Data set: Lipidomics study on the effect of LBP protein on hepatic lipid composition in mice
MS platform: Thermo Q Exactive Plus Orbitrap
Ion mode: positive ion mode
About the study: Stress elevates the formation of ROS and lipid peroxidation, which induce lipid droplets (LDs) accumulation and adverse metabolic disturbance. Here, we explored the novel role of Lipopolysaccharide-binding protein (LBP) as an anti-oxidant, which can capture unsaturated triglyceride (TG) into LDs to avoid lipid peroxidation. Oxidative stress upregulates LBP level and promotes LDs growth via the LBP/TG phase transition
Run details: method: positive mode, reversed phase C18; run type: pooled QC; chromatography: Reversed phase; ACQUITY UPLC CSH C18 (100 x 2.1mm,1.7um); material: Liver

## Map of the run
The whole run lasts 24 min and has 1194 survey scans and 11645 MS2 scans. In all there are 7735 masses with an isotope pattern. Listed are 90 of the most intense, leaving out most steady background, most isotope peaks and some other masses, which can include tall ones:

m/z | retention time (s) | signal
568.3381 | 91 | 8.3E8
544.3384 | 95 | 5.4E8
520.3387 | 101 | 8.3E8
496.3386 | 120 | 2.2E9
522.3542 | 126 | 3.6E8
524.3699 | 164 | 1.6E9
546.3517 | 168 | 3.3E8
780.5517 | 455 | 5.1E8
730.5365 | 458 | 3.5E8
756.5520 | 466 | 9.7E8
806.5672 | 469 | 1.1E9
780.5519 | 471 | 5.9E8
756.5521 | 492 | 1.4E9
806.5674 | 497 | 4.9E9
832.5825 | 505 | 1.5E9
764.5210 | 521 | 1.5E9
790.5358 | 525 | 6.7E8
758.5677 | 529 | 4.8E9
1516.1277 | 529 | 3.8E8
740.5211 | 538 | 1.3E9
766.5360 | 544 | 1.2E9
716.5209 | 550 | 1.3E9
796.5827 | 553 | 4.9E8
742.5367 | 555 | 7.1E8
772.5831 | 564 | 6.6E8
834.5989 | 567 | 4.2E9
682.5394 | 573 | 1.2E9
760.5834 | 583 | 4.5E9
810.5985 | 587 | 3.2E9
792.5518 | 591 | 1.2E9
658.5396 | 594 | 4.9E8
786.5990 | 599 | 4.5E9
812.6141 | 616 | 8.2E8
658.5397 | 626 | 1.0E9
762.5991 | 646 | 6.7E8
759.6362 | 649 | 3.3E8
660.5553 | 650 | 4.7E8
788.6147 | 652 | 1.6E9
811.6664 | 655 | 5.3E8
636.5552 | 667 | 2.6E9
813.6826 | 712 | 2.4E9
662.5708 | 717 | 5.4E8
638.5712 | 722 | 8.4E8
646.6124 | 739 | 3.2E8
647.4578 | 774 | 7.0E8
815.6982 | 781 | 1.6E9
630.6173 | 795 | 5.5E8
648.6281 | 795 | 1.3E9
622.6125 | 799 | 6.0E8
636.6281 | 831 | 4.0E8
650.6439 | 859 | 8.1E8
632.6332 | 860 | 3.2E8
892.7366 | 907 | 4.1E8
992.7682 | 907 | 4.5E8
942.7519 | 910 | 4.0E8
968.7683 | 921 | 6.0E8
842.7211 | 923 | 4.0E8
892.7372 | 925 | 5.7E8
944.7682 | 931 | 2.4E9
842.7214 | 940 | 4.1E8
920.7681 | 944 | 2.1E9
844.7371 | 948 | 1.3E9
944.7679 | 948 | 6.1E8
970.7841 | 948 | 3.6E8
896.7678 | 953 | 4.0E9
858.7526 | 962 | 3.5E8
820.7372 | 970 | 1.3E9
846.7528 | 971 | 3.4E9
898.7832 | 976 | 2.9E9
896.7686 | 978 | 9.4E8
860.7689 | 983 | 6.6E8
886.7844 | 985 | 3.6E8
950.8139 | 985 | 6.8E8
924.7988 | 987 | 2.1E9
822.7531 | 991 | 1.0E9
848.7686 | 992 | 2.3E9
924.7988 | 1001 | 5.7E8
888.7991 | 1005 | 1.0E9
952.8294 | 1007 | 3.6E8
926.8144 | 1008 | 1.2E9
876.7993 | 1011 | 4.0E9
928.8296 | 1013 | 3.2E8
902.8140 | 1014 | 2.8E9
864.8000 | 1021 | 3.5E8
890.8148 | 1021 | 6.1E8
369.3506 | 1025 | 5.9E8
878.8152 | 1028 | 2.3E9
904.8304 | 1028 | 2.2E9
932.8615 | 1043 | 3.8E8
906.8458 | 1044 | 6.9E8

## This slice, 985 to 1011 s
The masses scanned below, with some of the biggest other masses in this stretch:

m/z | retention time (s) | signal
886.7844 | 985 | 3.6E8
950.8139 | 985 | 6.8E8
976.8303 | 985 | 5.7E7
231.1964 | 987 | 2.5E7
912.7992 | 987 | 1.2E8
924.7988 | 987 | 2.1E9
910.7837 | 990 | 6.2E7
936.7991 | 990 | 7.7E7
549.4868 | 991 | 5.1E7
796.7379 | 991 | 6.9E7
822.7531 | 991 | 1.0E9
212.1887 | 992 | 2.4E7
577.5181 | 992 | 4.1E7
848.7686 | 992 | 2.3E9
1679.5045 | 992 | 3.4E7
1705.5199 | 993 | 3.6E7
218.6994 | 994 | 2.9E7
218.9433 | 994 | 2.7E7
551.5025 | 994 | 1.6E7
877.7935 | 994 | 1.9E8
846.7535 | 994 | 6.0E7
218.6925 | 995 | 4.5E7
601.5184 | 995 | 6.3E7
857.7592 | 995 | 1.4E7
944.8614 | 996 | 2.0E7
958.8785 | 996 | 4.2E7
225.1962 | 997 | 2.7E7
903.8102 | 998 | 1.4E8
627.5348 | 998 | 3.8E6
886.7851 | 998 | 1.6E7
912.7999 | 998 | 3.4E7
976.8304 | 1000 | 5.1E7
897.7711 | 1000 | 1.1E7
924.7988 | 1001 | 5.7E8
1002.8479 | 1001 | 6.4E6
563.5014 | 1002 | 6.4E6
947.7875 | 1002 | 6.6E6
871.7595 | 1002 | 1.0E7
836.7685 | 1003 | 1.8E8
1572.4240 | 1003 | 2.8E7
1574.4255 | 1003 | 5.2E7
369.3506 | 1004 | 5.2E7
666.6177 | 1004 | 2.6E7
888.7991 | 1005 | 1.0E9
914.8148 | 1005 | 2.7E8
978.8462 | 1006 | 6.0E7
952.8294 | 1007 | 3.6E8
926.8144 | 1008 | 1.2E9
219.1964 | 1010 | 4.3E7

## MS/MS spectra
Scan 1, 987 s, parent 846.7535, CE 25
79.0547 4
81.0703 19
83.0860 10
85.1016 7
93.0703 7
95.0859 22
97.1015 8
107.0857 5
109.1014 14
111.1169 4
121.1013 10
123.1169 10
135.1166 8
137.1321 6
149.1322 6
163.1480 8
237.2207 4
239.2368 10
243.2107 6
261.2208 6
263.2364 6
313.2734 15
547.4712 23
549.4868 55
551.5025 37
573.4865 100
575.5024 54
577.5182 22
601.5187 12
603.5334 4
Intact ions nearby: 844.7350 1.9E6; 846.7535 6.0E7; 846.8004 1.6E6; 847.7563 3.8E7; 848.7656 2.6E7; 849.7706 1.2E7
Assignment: Level 3: TG 50:3 | C53H96O6 | [M+NH4]+.
Peak formulas, by exact mass: 79.0547 C6H7+; 81.0703 C6H9+; 83.0860 C6H11+; 85.1016 C6H13+; 93.0703 C7H9+; 95.0859 C7H11+; 97.1015 C7H13+; 107.0857 C8H11+; 109.1014 C8H13+; 111.1169 C8H15+; 121.1013 C9H13+; 123.1169 C9H15+; 135.1166 C10H15+; 137.1321 C10H17+; 149.1322 C11H17+; 163.1480 C12H19+; 237.2207 C16H29O+; 239.2368 C16H31O+; 243.2107 C18H27+; 261.2208 C18H29O+; 263.2364 C18H31O+; 313.2734 C19H37O3+; 547.4712 C35H63O4+; 549.4868 C35H65O4+; 551.5025 C35H67O4+; 573.4865 C37H65O4+; 575.5024 C37H67O4+; 577.5182 C37H69O4+; 601.5187 C39H69O4+; 603.5334 C39H71O4+

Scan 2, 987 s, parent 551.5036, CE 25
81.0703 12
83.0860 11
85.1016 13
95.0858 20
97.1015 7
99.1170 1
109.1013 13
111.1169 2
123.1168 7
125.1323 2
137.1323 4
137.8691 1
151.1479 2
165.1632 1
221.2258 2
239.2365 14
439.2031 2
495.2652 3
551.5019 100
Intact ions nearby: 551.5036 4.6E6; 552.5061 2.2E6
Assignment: Ion formula C35H67O4+; adduct and structure open. (p = 1.00).
Peak formulas, by exact mass: 81.0703 C6H9+; 83.0860 C6H11+; 85.1016 C6H13+; 95.0858 C7H11+; 97.1015 C7H13+; 99.1170 C7H15+; 109.1013 C8H13+; 111.1169 C8H15+; 123.1168 C9H15+; 125.1323 C9H17+; 137.1323 C10H17+; 151.1479 C11H19+; 165.1632 C12H21+; 221.2258 C16H29+; 239.2365 C16H31O+; 551.5019 precursor

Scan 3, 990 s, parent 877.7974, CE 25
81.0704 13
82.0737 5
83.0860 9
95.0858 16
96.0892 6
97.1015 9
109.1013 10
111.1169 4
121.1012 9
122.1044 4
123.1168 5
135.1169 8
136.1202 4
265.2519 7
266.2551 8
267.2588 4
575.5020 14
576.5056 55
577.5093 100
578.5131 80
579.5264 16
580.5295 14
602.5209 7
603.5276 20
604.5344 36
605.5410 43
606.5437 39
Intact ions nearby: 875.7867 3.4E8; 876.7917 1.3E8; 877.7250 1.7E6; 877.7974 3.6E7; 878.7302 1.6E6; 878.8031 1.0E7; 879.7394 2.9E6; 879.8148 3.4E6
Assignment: Ion formula C54H105N2O6+; adduct and structure open. Another ion of the same compound would help confirm this. (p = 0.97).
Peak formulas, by exact mass: 81.0704 C6H9+; 83.0860 C6H11+; 95.0858 C7H11+; 97.1015 C7H13+; 109.1013 C8H13+; 111.1169 C8H15+; 121.1012 C9H13+; 123.1168 C9H15+; 135.1169 C10H15+; 265.2519 C18H33O+; 577.5093 C36H67NO4+•; 578.5131 C36H68NO4+; 580.5295 C36H70NO4+; 605.5410 C38H71NO4+•

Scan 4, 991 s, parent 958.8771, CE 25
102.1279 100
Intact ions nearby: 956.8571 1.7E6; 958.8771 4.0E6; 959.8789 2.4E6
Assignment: Ion formula probably C61H116NO6+. (p = 0.83)

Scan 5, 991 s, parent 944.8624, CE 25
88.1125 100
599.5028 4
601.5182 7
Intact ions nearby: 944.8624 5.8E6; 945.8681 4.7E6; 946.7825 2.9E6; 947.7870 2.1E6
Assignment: Ion formula probably C60H114NO6+. (p = 0.85).
Peak formulas, by exact mass: 601.5182 C39H69O4+

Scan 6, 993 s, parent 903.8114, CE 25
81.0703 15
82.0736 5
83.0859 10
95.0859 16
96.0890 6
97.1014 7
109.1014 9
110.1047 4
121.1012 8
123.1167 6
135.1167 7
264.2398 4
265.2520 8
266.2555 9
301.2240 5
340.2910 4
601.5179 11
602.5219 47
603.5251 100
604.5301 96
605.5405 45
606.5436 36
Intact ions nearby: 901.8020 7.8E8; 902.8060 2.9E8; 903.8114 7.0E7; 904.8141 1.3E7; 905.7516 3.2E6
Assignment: Ion formula C56H107N2O6+; adduct and structure open. Another ion of the same compound would help confirm this. (p = 0.97).
Peak formulas, by exact mass: 81.0703 C6H9+; 83.0859 C6H11+; 95.0859 C7H11+; 97.1014 C7H13+; 109.1014 C8H13+; 121.1012 C9H13+; 123.1167 C9H15+; 135.1167 C10H15+; 265.2520 C18H33O+; 603.5251 C38H69NO4+•; 604.5301 C38H70NO4+; 605.5405 C38H71NO4+•

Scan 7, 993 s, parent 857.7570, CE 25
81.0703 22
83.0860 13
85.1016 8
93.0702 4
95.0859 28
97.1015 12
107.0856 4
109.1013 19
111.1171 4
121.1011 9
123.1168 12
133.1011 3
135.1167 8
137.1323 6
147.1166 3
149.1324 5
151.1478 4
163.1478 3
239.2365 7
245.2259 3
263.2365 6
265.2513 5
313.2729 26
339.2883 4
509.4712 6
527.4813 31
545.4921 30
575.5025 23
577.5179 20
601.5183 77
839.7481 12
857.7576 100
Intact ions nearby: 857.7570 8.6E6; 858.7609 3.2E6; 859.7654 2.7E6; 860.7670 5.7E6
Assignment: Ion C55H101O6+, likely [M+H]+ of C55H100O6; structure open. (p = 0.78).
Peak formulas, by exact mass: 81.0703 C6H9+; 83.0860 C6H11+; 85.1016 C6H13+; 93.0702 C7H9+; 95.0859 C7H11+; 97.1015 C7H13+; 107.0856 C8H11+; 109.1013 C8H13+; 111.1171 C8H15+; 121.1011 C9H13+; 123.1168 C9H15+; 133.1011 C10H13+; 135.1167 C10H15+; 137.1323 C10H17+; 147.1166 C11H15+; 149.1324 C11H17+; 151.1478 C11H19+; 163.1478 C12H19+; 239.2365 C16H31O+; 245.2259 C18H29+; 263.2365 C18H31O+; 313.2729 C19H37O3+; 509.4712 C36H61O+; 527.4813 C36H63O2+; 545.4921 C36H65O3+; 575.5025 C37H67O4+; 577.5179 C37H69O4+; 601.5183 C39H69O4+; 839.7481 C55H99O5+ loss of H2O; 857.7576 precursor

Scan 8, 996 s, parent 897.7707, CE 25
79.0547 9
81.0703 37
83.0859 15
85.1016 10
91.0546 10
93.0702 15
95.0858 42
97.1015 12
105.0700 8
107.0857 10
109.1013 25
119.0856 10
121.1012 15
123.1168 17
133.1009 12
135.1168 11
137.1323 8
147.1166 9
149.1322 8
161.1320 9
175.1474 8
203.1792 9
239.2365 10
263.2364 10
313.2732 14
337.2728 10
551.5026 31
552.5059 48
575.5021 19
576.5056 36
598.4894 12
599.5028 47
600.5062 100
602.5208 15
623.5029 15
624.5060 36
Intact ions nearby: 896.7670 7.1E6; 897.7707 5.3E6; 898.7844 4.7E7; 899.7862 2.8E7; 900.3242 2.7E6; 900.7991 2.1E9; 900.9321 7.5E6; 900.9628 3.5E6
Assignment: Ion formula C57H102NO6+; adduct and structure open. The selected precursor is its M+1 isotope peak. (p = 0.98)

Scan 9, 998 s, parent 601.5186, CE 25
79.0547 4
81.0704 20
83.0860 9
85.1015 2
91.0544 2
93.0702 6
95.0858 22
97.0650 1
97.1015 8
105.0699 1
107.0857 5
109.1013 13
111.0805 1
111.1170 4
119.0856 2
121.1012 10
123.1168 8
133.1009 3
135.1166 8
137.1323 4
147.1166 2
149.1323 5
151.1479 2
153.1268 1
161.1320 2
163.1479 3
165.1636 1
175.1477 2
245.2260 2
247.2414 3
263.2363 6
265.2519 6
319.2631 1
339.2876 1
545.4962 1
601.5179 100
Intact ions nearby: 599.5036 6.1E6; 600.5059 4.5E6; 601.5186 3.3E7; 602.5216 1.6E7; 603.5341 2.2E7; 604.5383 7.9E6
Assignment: Ion formula C39H69O4+; adduct and structure open. (p = 1.00). Class: Glycerolipids.
Peak formulas, by exact mass: 79.0547 C6H7+; 81.0704 C6H9+; 83.0860 C6H11+; 85.1015 C6H13+; 91.0544 C7H7+; 93.0702 C7H9+; 95.0858 C7H11+; 97.0650 C6H9O+; 97.1015 C7H13+; 105.0699 C8H9+; 107.0857 C8H11+; 109.1013 C8H13+; 111.0805 C7H11O+; 111.1170 C8H15+; 119.0856 C9H11+; 121.1012 C9H13+; 123.1168 C9H15+; 133.1009 C10H13+; 135.1166 C10H15+; 137.1323 C10H17+; 147.1166 C11H15+; 149.1323 C11H17+; 151.1479 C11H19+; 153.1268 C10H17O+; 161.1320 C12H17+; 163.1479 C12H19+; 165.1636 C12H21+; 175.1477 C13H19+; 245.2260 C18H29+; 247.2414 C18H31+; 263.2363 C18H31O+; 265.2519 C18H33O+; 319.2631 C21H35O2+; 545.4962 C36H65O3+ loss of C3H4O; 601.5179 precursor

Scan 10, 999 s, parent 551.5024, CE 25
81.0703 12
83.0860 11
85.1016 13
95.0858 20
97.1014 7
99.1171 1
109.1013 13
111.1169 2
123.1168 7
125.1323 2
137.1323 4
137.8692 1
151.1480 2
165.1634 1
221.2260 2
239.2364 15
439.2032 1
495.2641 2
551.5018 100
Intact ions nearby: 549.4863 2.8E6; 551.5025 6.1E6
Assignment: Ion formula C35H67O4+; adduct and structure open. (p = 1.00).
Peak formulas, by exact mass: 81.0703 C6H9+; 83.0860 C6H11+; 85.1016 C6H13+; 95.0858 C7H11+; 97.1014 C7H13+; 99.1171 C7H15+; 109.1013 C8H13+; 111.1169 C8H15+; 123.1168 C9H15+; 125.1323 C9H17+; 137.1323 C10H17+; 151.1480 C11H19+; 165.1634 C12H21+; 221.2260 C16H29+; 239.2364 C16H31O+; 551.5018 precursor

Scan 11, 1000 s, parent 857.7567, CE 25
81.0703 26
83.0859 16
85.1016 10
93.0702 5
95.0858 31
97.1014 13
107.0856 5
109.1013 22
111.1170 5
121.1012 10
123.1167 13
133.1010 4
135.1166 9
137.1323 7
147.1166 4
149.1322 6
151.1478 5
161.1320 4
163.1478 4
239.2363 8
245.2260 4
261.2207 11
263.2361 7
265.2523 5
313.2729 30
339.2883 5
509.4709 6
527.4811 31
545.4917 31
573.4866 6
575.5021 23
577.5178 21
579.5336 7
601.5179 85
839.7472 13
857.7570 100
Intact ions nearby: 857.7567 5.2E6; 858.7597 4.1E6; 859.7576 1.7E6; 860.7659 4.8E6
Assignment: Ion C55H101O6+, likely [M+H]+ of C55H100O6; structure open. (p = 0.78).
Peak formulas, by exact mass: 81.0703 C6H9+; 83.0859 C6H11+; 85.1016 C6H13+; 93.0702 C7H9+; 95.0858 C7H11+; 97.1014 C7H13+; 107.0856 C8H11+; 109.1013 C8H13+; 111.1170 C8H15+; 121.1012 C9H13+; 123.1167 C9H15+; 133.1010 C10H13+; 135.1166 C10H15+; 137.1323 C10H17+; 147.1166 C11H15+; 149.1322 C11H17+; 151.1478 C11H19+; 161.1320 C12H17+; 163.1478 C12H19+; 239.2363 C16H31O+; 245.2260 C18H29+; 261.2207 C18H29O+; 265.2523 C18H33O+; 313.2729 C19H37O3+; 509.4709 C36H61O+; 527.4811 C36H63O2+; 545.4917 C36H65O3+; 573.4866 C37H65O4+; 575.5021 C37H67O4+; 577.5178 C37H69O4+; 579.5336 C37H71O4+; 601.5179 C39H69O4+; 839.7472 C55H99O5+ loss of H2O; 857.7570 precursor

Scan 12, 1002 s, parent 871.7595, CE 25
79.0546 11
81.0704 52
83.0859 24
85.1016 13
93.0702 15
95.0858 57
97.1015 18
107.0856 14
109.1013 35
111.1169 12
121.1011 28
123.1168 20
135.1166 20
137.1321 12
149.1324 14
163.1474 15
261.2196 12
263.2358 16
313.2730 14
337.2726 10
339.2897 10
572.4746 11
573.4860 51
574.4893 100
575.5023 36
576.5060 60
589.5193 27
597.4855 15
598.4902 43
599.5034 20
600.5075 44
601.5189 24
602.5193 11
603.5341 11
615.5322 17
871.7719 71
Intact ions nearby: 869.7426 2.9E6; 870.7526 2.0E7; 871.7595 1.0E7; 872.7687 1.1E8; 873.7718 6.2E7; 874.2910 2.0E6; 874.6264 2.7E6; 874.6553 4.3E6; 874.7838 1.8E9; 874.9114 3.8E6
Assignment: Ion formula C55H100NO6+; adduct and structure open. The selected precursor is its M+1 isotope peak. (p = 0.93)

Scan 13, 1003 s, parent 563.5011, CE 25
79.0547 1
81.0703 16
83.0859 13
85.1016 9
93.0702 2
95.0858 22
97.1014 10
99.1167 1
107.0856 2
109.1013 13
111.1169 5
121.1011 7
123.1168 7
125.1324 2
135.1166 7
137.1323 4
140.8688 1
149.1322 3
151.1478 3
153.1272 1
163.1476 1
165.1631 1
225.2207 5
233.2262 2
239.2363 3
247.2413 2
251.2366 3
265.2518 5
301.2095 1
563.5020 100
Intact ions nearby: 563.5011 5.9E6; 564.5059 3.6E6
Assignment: Ion C36H67O4+, likely [M+H-H2O]+ of C36H68O5; structure open. (p = 0.94).
Peak formulas, by exact mass: 79.0547 C6H7+; 81.0703 C6H9+; 83.0859 C6H11+; 85.1016 C6H13+; 93.0702 C7H9+; 95.0858 C7H11+; 97.1014 C7H13+; 99.1167 C7H15+; 107.0856 C8H11+; 109.1013 C8H13+; 111.1169 C8H15+; 121.1011 C9H13+; 123.1168 C9H15+; 125.1324 C9H17+; 135.1166 C10H15+; 137.1323 C10H17+; 149.1322 C11H17+; 151.1478 C11H19+; 153.1272 C10H17O+; 163.1476 C12H19+; 165.1631 C12H21+; 225.2207 C15H29O+; 233.2262 C17H29+; 239.2363 C16H31O+; 247.2413 C18H31+; 251.2366 C17H31O+; 563.5020 precursor

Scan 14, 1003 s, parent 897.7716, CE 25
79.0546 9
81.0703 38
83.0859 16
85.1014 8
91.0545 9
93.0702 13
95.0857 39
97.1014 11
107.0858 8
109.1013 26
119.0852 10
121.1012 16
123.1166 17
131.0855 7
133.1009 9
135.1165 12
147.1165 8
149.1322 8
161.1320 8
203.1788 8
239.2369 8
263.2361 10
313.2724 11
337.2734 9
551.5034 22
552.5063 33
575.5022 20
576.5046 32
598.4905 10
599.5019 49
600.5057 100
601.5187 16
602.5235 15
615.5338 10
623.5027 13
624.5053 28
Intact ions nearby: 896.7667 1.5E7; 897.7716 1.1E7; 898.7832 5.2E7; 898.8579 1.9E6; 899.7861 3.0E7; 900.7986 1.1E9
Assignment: Ion formula C57H102NO6+; adduct and structure open. The selected precursor is its M+1 isotope peak. (p = 0.98)

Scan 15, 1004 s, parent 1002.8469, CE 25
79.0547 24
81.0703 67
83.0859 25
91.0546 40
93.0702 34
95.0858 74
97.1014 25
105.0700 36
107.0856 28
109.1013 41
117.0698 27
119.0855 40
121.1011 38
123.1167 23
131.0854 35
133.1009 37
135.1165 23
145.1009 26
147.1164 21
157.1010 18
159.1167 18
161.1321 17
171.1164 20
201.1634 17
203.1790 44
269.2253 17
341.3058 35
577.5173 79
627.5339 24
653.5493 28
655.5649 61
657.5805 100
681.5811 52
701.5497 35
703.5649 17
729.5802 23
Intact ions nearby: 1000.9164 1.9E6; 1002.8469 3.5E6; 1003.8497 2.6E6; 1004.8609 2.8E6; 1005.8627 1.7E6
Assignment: Ion C65H112NO6+, likely [M+NH4]+ of C65H108O6; structure open. (p = 0.96).
Peak formulas, by exact mass: 79.0547 C6H7+; 81.0703 C6H9+; 83.0859 C6H11+; 91.0546 C7H7+; 93.0702 C7H9+; 95.0858 C7H11+; 97.1014 C7H13+; 105.0700 C8H9+; 107.0856 C8H11+; 109.1013 C8H13+; 117.0698 C9H9+; 119.0855 C9H11+; 121.1011 C9H13+; 123.1167 C9H15+; 131.0854 C10H11+; 133.1009 C10H13+; 135.1165 C10H15+; 145.1009 C11H13+; 147.1164 C11H15+; 157.1010 C12H13+; 159.1167 C12H15+; 161.1321 C12H17+; 171.1164 C13H15+; 201.1634 C15H21+; 203.1790 C15H23+; 341.3058 C21H41O3+; 627.5339 C41H71O4+; 653.5493 C43H73O4+; 655.5649 C43H75O4+; 657.5805 C43H77O4+; 681.5811 C45H77O4+; 701.5497 C47H73O4+; 703.5649 C47H75O4+; 729.5802 C49H77O4+

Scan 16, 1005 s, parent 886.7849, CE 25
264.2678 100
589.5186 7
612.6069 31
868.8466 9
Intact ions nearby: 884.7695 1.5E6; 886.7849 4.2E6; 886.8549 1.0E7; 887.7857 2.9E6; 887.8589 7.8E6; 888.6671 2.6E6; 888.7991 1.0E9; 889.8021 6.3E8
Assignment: Ion formula C56H104NO6+; adduct and structure open. The spectrum may be mixed.

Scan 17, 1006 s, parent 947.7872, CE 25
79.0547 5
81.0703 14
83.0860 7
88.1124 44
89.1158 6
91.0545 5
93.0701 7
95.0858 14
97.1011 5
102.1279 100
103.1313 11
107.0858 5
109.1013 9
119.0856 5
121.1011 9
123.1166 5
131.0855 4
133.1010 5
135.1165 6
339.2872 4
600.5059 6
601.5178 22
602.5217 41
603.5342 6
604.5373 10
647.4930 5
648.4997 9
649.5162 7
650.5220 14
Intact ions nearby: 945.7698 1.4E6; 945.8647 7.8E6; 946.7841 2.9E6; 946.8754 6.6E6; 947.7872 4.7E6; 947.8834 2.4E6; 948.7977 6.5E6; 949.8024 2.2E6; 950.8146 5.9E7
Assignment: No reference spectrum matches. Formula: undetermined. By mass alone: 135.1165 C10H15+, 133.1010 C10H13+, 123.1166 C9H15+, 121.1011 C9H13+, 109.1013 C8H13+, 102.1279 C6H16N+, 95.0858 C7H11+, 93.0701 C7H9+, 88.1124 C5H14N+, 83.0860 C6H11+, 81.0703 C6H9+.

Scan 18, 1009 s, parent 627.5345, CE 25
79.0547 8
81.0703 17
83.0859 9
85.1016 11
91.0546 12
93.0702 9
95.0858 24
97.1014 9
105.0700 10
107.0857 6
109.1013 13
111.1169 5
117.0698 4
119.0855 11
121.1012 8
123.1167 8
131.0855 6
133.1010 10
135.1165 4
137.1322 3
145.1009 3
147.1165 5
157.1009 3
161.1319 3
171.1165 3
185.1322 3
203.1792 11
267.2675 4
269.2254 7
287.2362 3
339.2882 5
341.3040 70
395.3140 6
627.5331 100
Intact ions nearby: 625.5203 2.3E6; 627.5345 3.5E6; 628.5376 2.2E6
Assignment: Ion formula C41H71O4+; adduct and structure open. (p = 0.96).
Peak formulas, by exact mass: 79.0547 C6H7+; 81.0703 C6H9+; 83.0859 C6H11+; 85.1016 C6H13+; 91.0546 C7H7+; 93.0702 C7H9+; 95.0858 C7H11+; 97.1014 C7H13+; 105.0700 C8H9+; 107.0857 C8H11+; 109.1013 C8H13+; 111.1169 C8H15+; 117.0698 C9H9+; 119.0855 C9H11+; 121.1012 C9H13+; 123.1167 C9H15+; 131.0855 C10H11+; 133.1010 C10H13+; 135.1165 C10H15+; 137.1322 C10H17+; 145.1009 C11H13+; 147.1165 C11H15+; 157.1009 C12H13+; 161.1319 C12H17+; 171.1165 C13H15+; 185.1322 C14H17+; 203.1792 C15H23+; 267.2675 C18H35O+; 287.2362 C20H31O+; 627.5331 precursor

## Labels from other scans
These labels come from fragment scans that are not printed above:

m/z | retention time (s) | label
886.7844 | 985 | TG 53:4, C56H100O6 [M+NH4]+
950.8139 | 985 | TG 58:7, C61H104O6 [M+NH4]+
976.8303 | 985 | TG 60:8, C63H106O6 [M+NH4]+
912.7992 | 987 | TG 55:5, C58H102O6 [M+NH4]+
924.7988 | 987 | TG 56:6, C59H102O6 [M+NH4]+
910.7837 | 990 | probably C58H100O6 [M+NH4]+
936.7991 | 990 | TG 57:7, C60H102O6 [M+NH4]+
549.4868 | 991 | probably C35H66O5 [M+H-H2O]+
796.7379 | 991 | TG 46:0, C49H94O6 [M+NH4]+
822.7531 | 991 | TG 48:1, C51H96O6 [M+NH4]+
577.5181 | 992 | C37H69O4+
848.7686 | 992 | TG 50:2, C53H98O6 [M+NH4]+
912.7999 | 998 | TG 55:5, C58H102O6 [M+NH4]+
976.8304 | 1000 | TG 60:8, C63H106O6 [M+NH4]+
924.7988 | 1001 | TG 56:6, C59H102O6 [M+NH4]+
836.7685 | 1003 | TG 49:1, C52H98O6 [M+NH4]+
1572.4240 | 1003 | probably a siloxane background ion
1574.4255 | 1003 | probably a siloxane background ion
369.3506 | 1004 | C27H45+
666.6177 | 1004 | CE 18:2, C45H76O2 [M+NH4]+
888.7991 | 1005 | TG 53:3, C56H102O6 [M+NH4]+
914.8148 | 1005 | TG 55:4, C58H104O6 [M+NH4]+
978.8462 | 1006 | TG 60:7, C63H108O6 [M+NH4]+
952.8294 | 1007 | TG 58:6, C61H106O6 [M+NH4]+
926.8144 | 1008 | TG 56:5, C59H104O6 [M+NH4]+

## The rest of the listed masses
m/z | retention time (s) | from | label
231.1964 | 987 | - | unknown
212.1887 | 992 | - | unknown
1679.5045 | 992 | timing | probably [2M+NH4]+ of the molecule that gives 848.7686 (TG 50:2)
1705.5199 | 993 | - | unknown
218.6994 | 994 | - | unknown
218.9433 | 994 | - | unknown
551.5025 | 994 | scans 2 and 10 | C35H67O4+
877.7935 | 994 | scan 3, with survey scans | probably an isotope peak of 874.7841, and not the ion that its scan alone suggests
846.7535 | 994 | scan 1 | TG 50:3, C53H96O6 [M+NH4]+
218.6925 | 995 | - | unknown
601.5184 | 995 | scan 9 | C39H69O4+
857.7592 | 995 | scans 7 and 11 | probably C55H100O6 [M+H]+
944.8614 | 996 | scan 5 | tentatively C60H114NO6+
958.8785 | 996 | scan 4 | tentatively C61H116NO6+
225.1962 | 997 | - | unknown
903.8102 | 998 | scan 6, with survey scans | probably an isotope peak of 900.7991, and not the ion that its scan alone suggests
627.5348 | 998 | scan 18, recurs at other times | C41H71O4+ (perhaps background, or a peak's tail)
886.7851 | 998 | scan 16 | probably C56H104NO6+ (the spectrum may be mixed)
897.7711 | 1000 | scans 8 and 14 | perhaps an isotope peak of C57H102NO6+
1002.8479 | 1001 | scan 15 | probably C65H108O6 [M+NH4]+
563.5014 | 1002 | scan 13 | probably C36H68O5 [M+H-H2O]+
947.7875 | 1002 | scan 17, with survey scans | probably an isotope peak of 946.7855
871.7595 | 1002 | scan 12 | perhaps an isotope peak of C55H100NO6+
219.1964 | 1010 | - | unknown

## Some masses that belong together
- At 992 s, 2 masses probably come from one molecule, TG 50:2 (C53H98O6): 848.7686 [M+NH4]+ and 1679.5045 [2M+NH4]+.